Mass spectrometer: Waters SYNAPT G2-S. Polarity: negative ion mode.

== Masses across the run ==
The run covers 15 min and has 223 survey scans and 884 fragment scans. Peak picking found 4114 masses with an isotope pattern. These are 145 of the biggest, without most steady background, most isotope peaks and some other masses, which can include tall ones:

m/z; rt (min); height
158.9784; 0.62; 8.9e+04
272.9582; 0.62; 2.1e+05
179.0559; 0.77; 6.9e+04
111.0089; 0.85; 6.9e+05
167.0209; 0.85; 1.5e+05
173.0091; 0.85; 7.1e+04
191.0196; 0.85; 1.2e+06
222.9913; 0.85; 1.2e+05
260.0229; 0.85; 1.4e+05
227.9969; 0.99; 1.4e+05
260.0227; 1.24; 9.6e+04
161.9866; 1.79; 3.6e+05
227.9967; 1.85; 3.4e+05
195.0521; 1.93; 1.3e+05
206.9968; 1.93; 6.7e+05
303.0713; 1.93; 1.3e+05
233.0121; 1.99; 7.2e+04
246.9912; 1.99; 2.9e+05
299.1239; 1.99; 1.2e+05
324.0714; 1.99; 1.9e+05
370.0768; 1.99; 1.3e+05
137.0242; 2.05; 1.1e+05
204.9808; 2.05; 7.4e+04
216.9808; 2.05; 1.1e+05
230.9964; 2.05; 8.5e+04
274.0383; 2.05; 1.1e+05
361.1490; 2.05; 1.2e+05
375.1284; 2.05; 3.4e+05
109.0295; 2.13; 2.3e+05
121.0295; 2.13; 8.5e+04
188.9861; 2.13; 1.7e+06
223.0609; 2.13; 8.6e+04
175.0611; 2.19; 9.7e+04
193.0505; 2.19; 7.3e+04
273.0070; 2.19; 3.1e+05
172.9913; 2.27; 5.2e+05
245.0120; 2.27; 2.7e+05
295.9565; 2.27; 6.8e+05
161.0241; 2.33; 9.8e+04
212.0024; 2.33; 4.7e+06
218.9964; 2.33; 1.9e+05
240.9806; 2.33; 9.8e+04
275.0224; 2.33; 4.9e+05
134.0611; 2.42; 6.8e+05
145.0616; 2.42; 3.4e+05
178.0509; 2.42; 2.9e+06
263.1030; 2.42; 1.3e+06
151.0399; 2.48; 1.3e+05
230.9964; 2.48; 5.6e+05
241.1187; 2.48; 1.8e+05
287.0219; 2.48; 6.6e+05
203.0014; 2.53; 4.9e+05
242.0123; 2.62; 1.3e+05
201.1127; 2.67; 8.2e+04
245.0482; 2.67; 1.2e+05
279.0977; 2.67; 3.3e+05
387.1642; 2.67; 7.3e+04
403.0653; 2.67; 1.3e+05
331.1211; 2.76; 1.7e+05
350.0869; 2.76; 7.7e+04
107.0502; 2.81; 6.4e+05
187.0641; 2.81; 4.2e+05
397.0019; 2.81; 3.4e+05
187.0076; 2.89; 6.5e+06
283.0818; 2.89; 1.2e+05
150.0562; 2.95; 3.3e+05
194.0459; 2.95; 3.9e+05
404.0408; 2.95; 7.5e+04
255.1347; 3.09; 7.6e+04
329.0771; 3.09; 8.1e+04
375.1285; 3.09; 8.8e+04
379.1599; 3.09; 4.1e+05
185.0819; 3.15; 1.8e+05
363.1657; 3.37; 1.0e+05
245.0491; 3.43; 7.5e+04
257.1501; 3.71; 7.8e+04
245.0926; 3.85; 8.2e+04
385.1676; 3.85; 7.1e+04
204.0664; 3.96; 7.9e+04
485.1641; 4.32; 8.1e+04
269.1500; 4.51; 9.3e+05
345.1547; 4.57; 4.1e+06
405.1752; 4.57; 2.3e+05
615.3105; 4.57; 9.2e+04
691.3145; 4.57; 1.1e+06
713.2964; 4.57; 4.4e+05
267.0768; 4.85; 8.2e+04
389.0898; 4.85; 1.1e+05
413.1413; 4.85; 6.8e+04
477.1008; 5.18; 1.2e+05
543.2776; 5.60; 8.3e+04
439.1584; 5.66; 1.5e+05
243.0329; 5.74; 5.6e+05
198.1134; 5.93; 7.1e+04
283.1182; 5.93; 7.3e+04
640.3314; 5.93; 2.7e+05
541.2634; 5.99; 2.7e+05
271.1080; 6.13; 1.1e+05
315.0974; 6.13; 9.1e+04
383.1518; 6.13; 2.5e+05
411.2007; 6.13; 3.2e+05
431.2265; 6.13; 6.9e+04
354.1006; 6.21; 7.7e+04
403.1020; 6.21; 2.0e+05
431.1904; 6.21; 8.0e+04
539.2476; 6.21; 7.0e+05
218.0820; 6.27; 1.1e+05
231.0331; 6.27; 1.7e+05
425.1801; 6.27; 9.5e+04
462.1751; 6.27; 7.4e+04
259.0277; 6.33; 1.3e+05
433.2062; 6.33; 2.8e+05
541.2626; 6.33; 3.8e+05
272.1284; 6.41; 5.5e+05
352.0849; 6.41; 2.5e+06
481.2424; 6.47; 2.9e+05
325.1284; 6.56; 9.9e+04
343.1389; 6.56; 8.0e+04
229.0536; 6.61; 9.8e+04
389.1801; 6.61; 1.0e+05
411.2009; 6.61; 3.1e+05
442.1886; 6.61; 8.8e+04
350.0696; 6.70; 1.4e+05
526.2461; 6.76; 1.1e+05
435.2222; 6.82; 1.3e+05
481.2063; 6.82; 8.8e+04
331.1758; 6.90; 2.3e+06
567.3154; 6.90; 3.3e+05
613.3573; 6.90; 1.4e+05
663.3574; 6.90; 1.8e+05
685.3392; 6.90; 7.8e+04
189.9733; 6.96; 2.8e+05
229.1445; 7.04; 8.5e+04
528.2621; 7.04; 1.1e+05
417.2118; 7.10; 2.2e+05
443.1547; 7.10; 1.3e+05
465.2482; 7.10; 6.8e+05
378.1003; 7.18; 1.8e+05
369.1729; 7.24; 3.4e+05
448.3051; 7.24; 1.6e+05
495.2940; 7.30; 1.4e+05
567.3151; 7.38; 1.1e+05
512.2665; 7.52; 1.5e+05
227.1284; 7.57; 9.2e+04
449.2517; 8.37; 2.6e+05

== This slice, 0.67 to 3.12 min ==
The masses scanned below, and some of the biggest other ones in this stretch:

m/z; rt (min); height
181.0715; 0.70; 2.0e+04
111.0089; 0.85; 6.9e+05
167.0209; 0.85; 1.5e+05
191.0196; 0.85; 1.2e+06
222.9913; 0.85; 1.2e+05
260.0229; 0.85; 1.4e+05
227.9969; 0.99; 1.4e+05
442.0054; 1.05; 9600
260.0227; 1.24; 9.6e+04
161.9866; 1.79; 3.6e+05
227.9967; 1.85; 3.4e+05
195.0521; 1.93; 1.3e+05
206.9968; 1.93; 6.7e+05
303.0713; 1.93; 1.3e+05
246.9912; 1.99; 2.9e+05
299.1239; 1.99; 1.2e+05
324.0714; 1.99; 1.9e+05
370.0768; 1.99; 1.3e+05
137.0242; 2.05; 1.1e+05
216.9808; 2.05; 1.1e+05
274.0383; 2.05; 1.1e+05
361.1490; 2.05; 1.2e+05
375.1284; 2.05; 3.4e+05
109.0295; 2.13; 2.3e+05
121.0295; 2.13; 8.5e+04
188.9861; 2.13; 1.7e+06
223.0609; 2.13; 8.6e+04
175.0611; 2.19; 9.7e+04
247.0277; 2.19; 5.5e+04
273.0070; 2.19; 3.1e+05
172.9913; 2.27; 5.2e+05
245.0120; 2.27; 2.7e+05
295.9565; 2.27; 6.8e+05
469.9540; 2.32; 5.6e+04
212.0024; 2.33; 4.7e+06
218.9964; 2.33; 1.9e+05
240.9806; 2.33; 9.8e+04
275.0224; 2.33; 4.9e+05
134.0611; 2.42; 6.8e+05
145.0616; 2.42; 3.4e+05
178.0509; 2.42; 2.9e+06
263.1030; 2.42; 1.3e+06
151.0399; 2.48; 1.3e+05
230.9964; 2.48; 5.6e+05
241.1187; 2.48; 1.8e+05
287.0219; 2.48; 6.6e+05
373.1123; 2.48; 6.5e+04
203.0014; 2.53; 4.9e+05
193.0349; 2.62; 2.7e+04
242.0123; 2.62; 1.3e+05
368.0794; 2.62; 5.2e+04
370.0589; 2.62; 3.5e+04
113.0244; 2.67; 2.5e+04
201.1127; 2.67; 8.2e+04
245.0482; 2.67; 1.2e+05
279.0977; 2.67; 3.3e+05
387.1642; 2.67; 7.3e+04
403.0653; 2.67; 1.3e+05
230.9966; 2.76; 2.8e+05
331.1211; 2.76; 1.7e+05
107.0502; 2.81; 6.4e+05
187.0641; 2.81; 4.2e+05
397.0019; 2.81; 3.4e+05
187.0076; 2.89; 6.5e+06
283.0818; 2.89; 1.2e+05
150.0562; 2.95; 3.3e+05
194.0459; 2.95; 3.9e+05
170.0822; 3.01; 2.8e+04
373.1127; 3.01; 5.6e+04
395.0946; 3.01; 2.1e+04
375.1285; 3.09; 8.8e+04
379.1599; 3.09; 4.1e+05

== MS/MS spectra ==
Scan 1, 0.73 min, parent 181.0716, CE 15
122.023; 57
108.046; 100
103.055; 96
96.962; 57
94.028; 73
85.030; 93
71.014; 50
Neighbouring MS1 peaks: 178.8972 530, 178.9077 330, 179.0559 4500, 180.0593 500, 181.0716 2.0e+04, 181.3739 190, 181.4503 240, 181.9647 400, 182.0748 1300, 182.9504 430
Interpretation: Tentative composition C6H13O6-. Estimated probability 0.69.
Fragment ions: 85.030 C4H5O2-; 71.014 C3H3O2-

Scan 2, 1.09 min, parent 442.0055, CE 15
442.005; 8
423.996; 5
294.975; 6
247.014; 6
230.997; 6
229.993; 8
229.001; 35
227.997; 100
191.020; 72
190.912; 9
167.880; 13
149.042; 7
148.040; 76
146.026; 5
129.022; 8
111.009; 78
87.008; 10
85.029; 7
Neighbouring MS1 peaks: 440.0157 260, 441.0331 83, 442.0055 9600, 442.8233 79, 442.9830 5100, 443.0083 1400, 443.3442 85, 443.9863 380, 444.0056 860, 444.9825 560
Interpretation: Ranked ion formulas (unconfirmed): C11H12N3O14S- 0.16; C16H12NO12S- 0.10.

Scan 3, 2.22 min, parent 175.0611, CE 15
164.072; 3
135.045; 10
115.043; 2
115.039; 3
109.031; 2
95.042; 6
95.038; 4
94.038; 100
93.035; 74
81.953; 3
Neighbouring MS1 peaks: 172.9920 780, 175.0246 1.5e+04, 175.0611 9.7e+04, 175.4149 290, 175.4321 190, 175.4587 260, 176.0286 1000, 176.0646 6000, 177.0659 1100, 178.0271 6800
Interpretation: Likely formula C7H12O5 ([M-H]-, ion C7H11O5-). Much of the strong signal is not assigned to this ion.

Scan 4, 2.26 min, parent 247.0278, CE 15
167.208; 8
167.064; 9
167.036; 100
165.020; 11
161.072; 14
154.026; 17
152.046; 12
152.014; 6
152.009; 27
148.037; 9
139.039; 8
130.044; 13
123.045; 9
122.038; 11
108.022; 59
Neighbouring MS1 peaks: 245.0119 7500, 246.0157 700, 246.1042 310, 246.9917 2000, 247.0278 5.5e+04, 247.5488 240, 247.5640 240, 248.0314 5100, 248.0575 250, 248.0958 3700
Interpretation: Tentative composition C9H11O6S-. A better scan would help confirm this. Estimated probability 0.77.
Fragment ions: 167.036 C8H7O4-; 165.020 C8H5O4-; 139.039 C7H7O3-; 123.045 C7H7O2-

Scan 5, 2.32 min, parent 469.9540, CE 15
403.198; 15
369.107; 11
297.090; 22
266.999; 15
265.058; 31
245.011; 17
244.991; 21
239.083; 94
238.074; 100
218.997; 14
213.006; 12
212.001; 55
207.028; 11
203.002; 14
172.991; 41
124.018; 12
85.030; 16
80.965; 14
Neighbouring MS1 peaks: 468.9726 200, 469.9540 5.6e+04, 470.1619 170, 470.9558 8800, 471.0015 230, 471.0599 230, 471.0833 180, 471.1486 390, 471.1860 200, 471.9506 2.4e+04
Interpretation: No confident match or formula.

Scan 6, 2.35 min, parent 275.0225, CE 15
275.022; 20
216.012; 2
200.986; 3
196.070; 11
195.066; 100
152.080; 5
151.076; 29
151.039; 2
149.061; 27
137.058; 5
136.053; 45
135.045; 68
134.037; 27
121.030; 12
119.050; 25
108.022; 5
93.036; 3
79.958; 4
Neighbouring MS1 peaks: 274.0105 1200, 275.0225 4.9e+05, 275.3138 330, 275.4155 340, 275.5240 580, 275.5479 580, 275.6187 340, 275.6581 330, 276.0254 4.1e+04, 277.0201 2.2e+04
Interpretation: [M-H]- of C10H12O7S; probably Dihydro-ferulic acid sulfate, COc1cc(CCC(=O)O)ccc1OS(=O)(=O)O or a near isomer. Estimated probability 0.71.
Structure candidates for C10H12O7S [M-H]-, most likely first: Dihydro-ferulic acid sulfate, COc1cc(CCC(=O)O)ccc1OS(=O)(=O)O: 24%; COc1ccc(CCC(=O)O)cc1OS(=O)(=O)O: 9%; not listed: 67%
Fragment ions: 275.022 precursor; 195.066 C10H11O4-; 151.076 C9H11O2-; 149.061 C9H9O2-; 135.045 C8H7O2-; 121.030 C7H5O2-; 119.050 C8H7O-

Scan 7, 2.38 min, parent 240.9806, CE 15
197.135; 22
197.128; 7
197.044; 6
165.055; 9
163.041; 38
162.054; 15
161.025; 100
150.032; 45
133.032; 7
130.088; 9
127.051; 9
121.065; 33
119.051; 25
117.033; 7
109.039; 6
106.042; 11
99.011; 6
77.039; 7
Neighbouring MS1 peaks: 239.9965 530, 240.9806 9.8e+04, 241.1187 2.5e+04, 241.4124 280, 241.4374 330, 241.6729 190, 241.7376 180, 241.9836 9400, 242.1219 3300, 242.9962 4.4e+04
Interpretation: Tentative composition C7H6NaO6S-. Another ion of the same compound would help confirm this. Much of the strong signal is not assigned to this ion.

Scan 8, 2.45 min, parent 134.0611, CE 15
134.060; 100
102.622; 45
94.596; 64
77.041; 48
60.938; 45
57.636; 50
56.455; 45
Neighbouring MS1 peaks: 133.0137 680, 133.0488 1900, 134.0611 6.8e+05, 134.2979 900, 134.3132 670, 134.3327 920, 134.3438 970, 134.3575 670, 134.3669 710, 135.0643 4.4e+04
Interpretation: Tentative composition C8H8NO-. A better scan would help confirm this. Much of the strong signal is not assigned to this ion.

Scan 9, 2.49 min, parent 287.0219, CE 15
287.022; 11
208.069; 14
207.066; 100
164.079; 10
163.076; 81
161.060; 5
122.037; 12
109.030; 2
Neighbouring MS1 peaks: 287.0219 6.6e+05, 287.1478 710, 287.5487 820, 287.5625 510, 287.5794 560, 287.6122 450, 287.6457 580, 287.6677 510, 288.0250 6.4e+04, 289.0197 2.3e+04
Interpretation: Likely formula C11H12O7S ([M-H]-, ion C11H11O7S-). Estimated probability 0.84.
Structure candidates for C11H12O7S [M-H]-, most likely first: O=C1CCC(Cc2ccc(O)c(OS(=O)(=O)O)c2)O1: 6%; O=C1CCC(Cc2ccc(OS(=O)(=O)O)c(O)c2)O1: 5%; not listed: 89%
Fragment ions: 287.022 precursor; 207.066 C11H11O4-; 163.076 C10H11O2-; 161.060 C10H9O2-

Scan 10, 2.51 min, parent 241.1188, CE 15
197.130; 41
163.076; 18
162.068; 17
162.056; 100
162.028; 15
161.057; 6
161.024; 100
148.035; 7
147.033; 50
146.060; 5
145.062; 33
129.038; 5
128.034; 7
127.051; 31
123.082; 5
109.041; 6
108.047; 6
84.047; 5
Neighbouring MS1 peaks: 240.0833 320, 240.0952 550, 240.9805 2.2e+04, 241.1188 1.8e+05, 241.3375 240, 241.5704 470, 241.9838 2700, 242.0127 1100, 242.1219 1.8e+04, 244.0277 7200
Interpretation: Likely formula C11H18N2O4 ([M-H]-, ion C11H17N2O4-). A better scan would help confirm this. Estimated probability 0.93.
Structure candidates for C11H18N2O4 [M-H]-, most likely first: CCC=CCC(=O)NC(CCC(N)=O)C(=O)O (in silico): 11%; not listed: 89%
Fragment ions: 197.130 C10H17N2O2-; 163.076 C10H11O2-; 162.056 C9H8NO2-; 161.057 C5H9N2O4-; 146.060 C9H8NO-; 145.062 C5H9N2O3-; 127.051 C5H7N2O2-; 123.082 C8H11O-; 109.041 C5H5N2O-; 108.047 C6H6NO-

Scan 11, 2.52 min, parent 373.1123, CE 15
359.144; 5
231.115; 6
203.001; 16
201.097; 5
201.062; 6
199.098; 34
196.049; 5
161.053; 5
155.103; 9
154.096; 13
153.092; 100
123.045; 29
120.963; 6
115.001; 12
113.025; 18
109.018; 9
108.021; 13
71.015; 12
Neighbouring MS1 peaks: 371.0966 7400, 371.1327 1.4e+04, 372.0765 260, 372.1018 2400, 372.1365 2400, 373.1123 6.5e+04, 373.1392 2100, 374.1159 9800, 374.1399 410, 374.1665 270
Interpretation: Tentative composition C16H21O10-. A better scan would help confirm this. Estimated probability 0.78.
Fragment ions: 201.062 C5H13O8-; 199.098 C10H15O4-; 153.092 C9H13O2-; 123.045 C7H7O2-; 113.025 C5H5O3-; 71.015 C3H3O2-

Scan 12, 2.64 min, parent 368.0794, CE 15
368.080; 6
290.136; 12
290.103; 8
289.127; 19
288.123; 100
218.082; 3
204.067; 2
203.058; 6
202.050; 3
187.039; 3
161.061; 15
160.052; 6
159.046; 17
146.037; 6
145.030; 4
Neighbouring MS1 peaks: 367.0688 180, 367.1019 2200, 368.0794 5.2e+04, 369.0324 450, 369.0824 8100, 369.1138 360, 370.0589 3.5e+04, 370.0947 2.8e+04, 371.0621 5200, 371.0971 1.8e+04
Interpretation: Neutral losses: SO3 to 288.123. Ranked ion formulas (unconfirmed): C16H18NO7S- 0.18.

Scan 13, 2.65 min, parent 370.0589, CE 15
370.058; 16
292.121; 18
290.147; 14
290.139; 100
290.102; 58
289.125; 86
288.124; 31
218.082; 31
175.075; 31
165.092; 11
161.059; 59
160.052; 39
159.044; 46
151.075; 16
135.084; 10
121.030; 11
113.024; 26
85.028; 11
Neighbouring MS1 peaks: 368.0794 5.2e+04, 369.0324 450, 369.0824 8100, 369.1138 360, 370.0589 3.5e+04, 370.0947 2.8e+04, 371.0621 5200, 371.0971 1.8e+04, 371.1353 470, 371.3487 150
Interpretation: Neutral losses: SO3 to 290.102.

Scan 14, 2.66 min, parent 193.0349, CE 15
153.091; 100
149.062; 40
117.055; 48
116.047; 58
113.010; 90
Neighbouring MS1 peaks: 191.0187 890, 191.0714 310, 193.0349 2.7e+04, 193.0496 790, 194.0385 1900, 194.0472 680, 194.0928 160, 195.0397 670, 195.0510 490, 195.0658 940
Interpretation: Tentative composition C6H9O7-. Estimated probability 0.62.
Structure candidates for C6H10O7 [M-H]-, most likely first: 2,3,4,5-tetrahydroxy-6-oxohexanoic acid, O=CC(O)C(O)C(O)C(O)C(=O)O: 14%; not listed: 86%

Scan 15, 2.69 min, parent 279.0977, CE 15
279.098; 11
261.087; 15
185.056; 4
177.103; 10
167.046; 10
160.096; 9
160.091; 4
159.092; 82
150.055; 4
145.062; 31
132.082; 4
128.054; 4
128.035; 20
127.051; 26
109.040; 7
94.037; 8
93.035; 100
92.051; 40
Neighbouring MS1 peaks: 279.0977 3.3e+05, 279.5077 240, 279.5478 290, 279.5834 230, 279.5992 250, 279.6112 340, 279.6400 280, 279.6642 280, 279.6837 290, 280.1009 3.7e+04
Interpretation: Likely formula C13H16N2O5 ([M-H]-, ion C13H15N2O5-). Estimated probability 0.99. Class: Carboxylic acids and derivatives.
Structure candidates for C13H16N2O5 [M-H]-, most likely first: 5-amino-5-oxo-2-[(2-phenoxyacetyl)amino]pentanoic acid, NC(=O)CCC(NC(=O)COc1ccccc1)C(=O)O (in silico): 22%; not listed: 78%
Fragment ions: 279.098 precursor; 261.087 C13H13N2O4-; 177.103 C10H13N2O-; 167.046 C7H7N2O3-; 159.092 C10H11N2-; 145.062 C5H9N2O3-; 132.082 C9H10N-; 128.035 C5H6NO3-; 127.051 C5H7N2O2-; 109.040 C5H5N2O-; 93.035 C6H5O-; 92.051 C6H6N-

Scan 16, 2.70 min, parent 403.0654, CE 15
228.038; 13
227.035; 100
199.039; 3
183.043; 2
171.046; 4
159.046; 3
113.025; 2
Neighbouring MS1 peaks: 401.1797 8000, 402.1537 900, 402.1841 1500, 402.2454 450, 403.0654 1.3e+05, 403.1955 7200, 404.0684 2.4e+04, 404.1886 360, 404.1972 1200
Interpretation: Likely formula C19H16O10 ([M-H]-, ion C19H15O10-). Estimated probability 0.89.
Structure candidates for C19H16O10 [M-H]-, most likely first: Euxanthic acid, O=C(O)C1OC(Oc2ccc3oc4cccc(O)c4c(=O)c3c2)C(O)C(O)C1O: 9%; O=C(O)C1OC(Oc2ccc3c(c2)oc(=O)c2ccc(O)cc23)C(O)C(O)C1O: 6%; O=C(O)C1OC(Oc2ccc3c(=O)oc4cc(O)ccc4c3c2)C(O)C(O)C1O: 5%; O=C(O)C1OC(Oc2ccc3c(c2)oc(=O)c2cc(O)ccc23)C(O)C(O)C1O: 4%; not listed: 76%
Fragment ions: 227.035 C13H7O4-

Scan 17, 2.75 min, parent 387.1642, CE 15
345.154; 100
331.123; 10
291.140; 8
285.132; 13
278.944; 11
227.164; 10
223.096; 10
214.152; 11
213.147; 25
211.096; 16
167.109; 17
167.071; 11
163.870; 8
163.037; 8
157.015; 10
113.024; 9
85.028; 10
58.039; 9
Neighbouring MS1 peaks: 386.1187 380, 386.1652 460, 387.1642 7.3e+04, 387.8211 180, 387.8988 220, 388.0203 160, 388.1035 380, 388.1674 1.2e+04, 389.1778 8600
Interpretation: Likely formula C18H28O9 ([M-H]-, ion C18H27O9-). A better scan would help confirm this. Estimated probability 0.81.
Fragment ions: 345.154 C16H25O8-; 227.164 C13H23O3-; 223.096 C12H15O4-; 211.096 C11H15O4-; 167.109 C10H15O2-; 167.071 C9H11O3-; 157.015 C6H5O5-; 113.024 C5H5O3-; 85.028 C4H5O2-

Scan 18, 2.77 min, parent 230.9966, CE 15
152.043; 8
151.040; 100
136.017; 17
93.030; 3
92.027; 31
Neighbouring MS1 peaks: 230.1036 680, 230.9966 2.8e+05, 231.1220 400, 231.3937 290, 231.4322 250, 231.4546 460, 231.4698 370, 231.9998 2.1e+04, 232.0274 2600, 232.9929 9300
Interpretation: Likely formula C8H8O6S ([M-H]-, ion C8H7O6S-). Estimated probability 0.99.
Structure candidates for C8H8O6S [M-H]-, most likely first: methyl-4-hydroxybenzoate O-sulfate, COC(=O)c1ccc(OS(=O)(=O)O)cc1: 49%; Vanillin-4-sulfate, COc1cc(C=O)ccc1OS(=O)(=O)O: 4%; COC(=O)c1cccc(OS(=O)(=O)O)c1 (in silico): 3%; not listed: 44%
Fragment ions: 151.040 C8H7O3-

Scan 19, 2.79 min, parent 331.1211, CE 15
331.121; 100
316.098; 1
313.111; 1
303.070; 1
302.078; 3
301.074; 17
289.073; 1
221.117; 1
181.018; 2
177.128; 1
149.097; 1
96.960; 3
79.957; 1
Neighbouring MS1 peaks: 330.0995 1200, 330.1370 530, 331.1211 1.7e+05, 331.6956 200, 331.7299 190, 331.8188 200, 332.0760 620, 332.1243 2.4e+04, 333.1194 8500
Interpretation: Tentative composition C15H23O6S-. Estimated probability 0.69.
Fragment ions: 331.121 precursor; 301.074 C13H17O6S-; 221.117 C13H17O3-; 181.018 C5H9O5S-; 177.128 C12H17O-; 96.960 HO4S-

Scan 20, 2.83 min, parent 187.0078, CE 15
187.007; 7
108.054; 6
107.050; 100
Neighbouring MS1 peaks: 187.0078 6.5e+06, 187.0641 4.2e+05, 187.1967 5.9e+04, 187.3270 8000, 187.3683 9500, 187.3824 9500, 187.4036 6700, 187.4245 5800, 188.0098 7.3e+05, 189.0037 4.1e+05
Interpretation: [M-H]- of C7H8O4S, probably p-Cresol sulfate, Cc1ccc(OS(=O)(=O)O)cc1. Estimated probability 0.75.
Structure candidates for C7H8O4S [M-H]-, most likely first: p-Cresol sulfate, Cc1ccc(OS(=O)(=O)O)cc1: 75%; not listed: 25%
Fragment ions: 187.007 precursor; 107.050 C7H7O- from *Oc1ccc(C)cc1

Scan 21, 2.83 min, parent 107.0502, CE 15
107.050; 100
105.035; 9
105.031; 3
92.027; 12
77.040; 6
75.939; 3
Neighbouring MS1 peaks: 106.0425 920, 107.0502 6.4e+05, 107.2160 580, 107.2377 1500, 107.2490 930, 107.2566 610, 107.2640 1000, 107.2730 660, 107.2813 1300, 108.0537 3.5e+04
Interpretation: Composition C7H7O-; not identified further. Estimated probability 1.00.
Fragment ions: 107.050 precursor; 77.040 C6H5-

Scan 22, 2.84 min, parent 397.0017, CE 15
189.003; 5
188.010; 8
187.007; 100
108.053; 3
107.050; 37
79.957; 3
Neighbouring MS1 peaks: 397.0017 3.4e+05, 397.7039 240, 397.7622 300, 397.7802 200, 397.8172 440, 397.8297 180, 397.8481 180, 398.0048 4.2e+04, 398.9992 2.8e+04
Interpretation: Ranked ion formulas (unconfirmed): C11H13N2O10S2- 0.16.

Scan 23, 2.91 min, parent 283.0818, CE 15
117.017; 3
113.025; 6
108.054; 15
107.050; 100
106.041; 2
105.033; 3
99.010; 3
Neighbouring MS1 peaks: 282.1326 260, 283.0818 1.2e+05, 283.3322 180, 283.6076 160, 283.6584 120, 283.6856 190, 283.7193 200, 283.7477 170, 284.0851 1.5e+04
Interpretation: Composition C13H15O7-; not identified further. A better scan would help confirm this. Estimated probability 0.92.
Fragment ions: 113.025 C5H5O3-; 107.050 C7H7O-

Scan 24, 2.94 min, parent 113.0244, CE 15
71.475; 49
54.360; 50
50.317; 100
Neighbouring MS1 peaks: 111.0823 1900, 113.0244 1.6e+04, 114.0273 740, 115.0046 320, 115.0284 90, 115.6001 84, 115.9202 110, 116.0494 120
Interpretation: Tentative composition C5H5O3-. A better scan would help confirm this. Much of the strong signal is not assigned to this ion.

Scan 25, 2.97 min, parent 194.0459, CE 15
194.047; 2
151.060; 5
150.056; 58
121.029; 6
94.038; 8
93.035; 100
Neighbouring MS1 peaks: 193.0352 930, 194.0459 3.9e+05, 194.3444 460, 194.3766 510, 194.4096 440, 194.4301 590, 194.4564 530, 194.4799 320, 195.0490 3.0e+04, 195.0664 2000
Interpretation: [M-H]- of C9H9NO4; best candidate, uncertain: Salicyluric acid, O=C(O)CNC(=O)c1ccccc1O. Estimated probability 0.54.
Structure candidates for C9H9NO4 [M-H]-, most likely first: Salicyluric acid, O=C(O)CNC(=O)c1ccccc1O: 54%; 4-Hydroxyhippuric acid, O=C(O)CNC(=O)c1ccc(O)cc1: 5%; not listed: 41%
Fragment ions: 194.047 precursor; 150.056 C8H8NO2-; 121.029 C7H5O2-; 93.035 C6H5O-

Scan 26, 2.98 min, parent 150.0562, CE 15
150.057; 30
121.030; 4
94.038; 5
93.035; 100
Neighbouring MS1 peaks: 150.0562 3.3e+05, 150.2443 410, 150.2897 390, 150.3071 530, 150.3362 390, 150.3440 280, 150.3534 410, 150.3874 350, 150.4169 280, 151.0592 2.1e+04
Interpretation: Appears at about the same time as scan 25, which has this ion among its fragments, so it may be a piece broken off in the ion source. Without that clue: Likely formula C8H9NO2 ([M-H]-, ion C8H8NO2-). Estimated probability 0.99.
Structure candidates for C8H9NO2 [M-H]-, most likely first: 2-hydroxy-N-methylbenzamide, CNC(=O)c1ccccc1O: 46%; not listed: 54%
Fragment ions: 150.057 precursor; 93.035 C6H5O-

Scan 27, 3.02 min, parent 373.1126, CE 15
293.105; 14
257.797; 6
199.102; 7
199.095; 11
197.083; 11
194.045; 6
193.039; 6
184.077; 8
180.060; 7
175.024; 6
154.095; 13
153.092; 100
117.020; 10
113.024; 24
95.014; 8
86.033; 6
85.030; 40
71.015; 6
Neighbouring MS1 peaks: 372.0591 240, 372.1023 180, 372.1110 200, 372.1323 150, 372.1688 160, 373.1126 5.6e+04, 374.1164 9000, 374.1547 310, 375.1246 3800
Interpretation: Tentative composition C16H21O10-. Estimated probability 0.80.
Fragment ions: 293.105 C15H17O6-; 197.083 C10H13O4-; 175.024 C6H7O6-; 153.092 C9H13O2-; 117.020 C4H5O4-; 113.024 C5H5O3-; 95.014 C5H3O2-; 85.030 C4H5O2-; 71.015 C3H3O2-

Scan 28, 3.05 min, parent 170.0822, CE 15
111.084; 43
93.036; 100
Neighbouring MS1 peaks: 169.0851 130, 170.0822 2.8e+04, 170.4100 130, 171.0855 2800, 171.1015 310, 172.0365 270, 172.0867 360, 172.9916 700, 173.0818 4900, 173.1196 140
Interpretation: Tentative composition C8H12NO3-. A better scan would help confirm this. Estimated probability 0.87.
Fragment ions: 93.036 C6H5O-

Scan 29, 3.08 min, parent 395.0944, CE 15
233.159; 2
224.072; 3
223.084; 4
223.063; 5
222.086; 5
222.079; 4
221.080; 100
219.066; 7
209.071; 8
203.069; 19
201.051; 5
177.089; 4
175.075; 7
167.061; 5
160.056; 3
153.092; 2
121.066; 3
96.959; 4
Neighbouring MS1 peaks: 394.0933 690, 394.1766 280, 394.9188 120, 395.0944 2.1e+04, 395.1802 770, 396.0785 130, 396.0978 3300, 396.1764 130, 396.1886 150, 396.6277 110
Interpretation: Tentative composition C16H20NaO10-. Another ion of the same compound would help confirm this. Estimated probability 0.88.
Fragment ions: 223.084 C8H15O7-; 223.063 C11H11O5-; 221.080 C10H14NaO4-; 203.069 C10H12NaO3-; 177.089 C9H14NaO2-; 175.075 C9H12NaO2-

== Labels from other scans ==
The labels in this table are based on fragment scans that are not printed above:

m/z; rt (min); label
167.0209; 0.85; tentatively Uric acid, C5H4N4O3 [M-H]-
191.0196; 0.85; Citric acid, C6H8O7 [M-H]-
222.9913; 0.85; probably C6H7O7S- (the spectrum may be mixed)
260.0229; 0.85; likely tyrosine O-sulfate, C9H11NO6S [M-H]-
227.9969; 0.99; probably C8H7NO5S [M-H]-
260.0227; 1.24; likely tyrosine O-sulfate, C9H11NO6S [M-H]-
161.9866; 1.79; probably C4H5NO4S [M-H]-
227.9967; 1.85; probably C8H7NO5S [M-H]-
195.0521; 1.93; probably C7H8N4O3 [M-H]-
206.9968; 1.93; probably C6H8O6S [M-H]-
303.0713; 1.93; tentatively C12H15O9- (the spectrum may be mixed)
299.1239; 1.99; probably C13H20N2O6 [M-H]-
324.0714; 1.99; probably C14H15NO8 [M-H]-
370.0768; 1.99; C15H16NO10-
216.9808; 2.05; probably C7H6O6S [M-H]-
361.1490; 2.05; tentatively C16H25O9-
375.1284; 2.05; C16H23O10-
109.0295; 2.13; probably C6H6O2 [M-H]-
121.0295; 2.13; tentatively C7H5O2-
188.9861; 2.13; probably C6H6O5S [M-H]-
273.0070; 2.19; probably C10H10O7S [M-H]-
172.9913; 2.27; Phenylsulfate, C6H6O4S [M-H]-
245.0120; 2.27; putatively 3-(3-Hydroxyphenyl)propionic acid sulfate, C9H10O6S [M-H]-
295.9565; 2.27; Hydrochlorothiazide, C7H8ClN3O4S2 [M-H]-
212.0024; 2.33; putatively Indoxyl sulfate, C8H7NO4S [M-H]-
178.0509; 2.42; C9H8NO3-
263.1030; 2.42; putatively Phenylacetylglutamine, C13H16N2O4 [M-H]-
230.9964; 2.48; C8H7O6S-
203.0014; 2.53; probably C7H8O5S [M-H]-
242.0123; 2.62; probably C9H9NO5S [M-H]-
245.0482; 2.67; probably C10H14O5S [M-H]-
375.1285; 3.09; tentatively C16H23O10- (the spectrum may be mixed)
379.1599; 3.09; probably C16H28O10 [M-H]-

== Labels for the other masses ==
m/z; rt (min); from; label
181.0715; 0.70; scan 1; tentatively C6H13O6-
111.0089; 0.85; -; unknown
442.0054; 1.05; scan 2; unknown
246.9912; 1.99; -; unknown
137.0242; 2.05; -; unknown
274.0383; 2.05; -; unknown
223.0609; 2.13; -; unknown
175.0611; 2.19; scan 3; probably C7H12O5 [M-H]- (the spectrum may be mixed)
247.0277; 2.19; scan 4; tentatively C9H11O6S-
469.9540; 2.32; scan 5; unknown
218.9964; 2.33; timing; probably [M+HCOO]- of the molecule that gives 172.9913 (Phenylsulfate)
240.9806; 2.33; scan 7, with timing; probably [M-H+HCOONa]- of the molecule that gives 172.9913 (Phenylsulfate)
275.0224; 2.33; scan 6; likely Dihydro-ferulic acid sulfate or an isomer, C10H12O7S [M-H]-
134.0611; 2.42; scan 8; tentatively C8H8NO- (the spectrum may be mixed)
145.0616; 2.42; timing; probably an in-source fragment of the molecule that gives 241.1187 (C11H18N2O4)
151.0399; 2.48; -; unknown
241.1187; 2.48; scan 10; probably C11H18N2O4 [M-H]-
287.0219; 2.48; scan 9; probably C11H12O7S [M-H]-
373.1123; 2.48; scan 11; tentatively C16H21O10-
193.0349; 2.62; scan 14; tentatively C6H9O7-
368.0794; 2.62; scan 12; unknown
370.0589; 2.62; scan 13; unknown
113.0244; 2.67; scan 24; tentatively C5H5O3- (the spectrum may be mixed)
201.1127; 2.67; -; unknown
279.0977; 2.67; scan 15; probably C13H16N2O5 [M-H]-
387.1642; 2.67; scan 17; probably C18H28O9 [M-H]-
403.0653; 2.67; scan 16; probably C19H16O10 [M-H]-
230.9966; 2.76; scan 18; probably C8H8O6S [M-H]-
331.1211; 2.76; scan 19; tentatively C15H23O6S-
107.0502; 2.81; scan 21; C7H7O-
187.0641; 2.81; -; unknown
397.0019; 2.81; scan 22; unknown
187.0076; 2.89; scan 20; likely p-Cresol sulfate, C7H8O4S [M-H]-
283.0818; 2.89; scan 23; probably C13H15O7-
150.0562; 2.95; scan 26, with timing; C8H8NO2-, probably an in-source fragment of the molecule that gives 194.0459 (tentatively Salicyluric acid)
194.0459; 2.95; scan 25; tentatively Salicyluric acid, C9H9NO4 [M-H]-
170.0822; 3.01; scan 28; tentatively C8H12NO3-
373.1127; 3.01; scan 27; tentatively C16H21O10-
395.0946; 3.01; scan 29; tentatively C16H20NaO10-

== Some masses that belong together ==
- At 2.27 min, 3 masses probably come from one molecule, Phenylsulfate (C6H6O4S): 172.9913 [M-H]-, 218.9964 [M+HCOO]- and 240.9806 [M-H+HCOONa]-.
- At 2.48 min, 2 masses probably come from one molecule, C11H18N2O4: 241.1187 [M-H]- and 145.0616 fragment.
- At 2.95 min, 2 masses probably come from one molecule, tentatively Salicyluric acid (C9H9NO4): 194.0459 [M-H]- and 150.0562 fragment.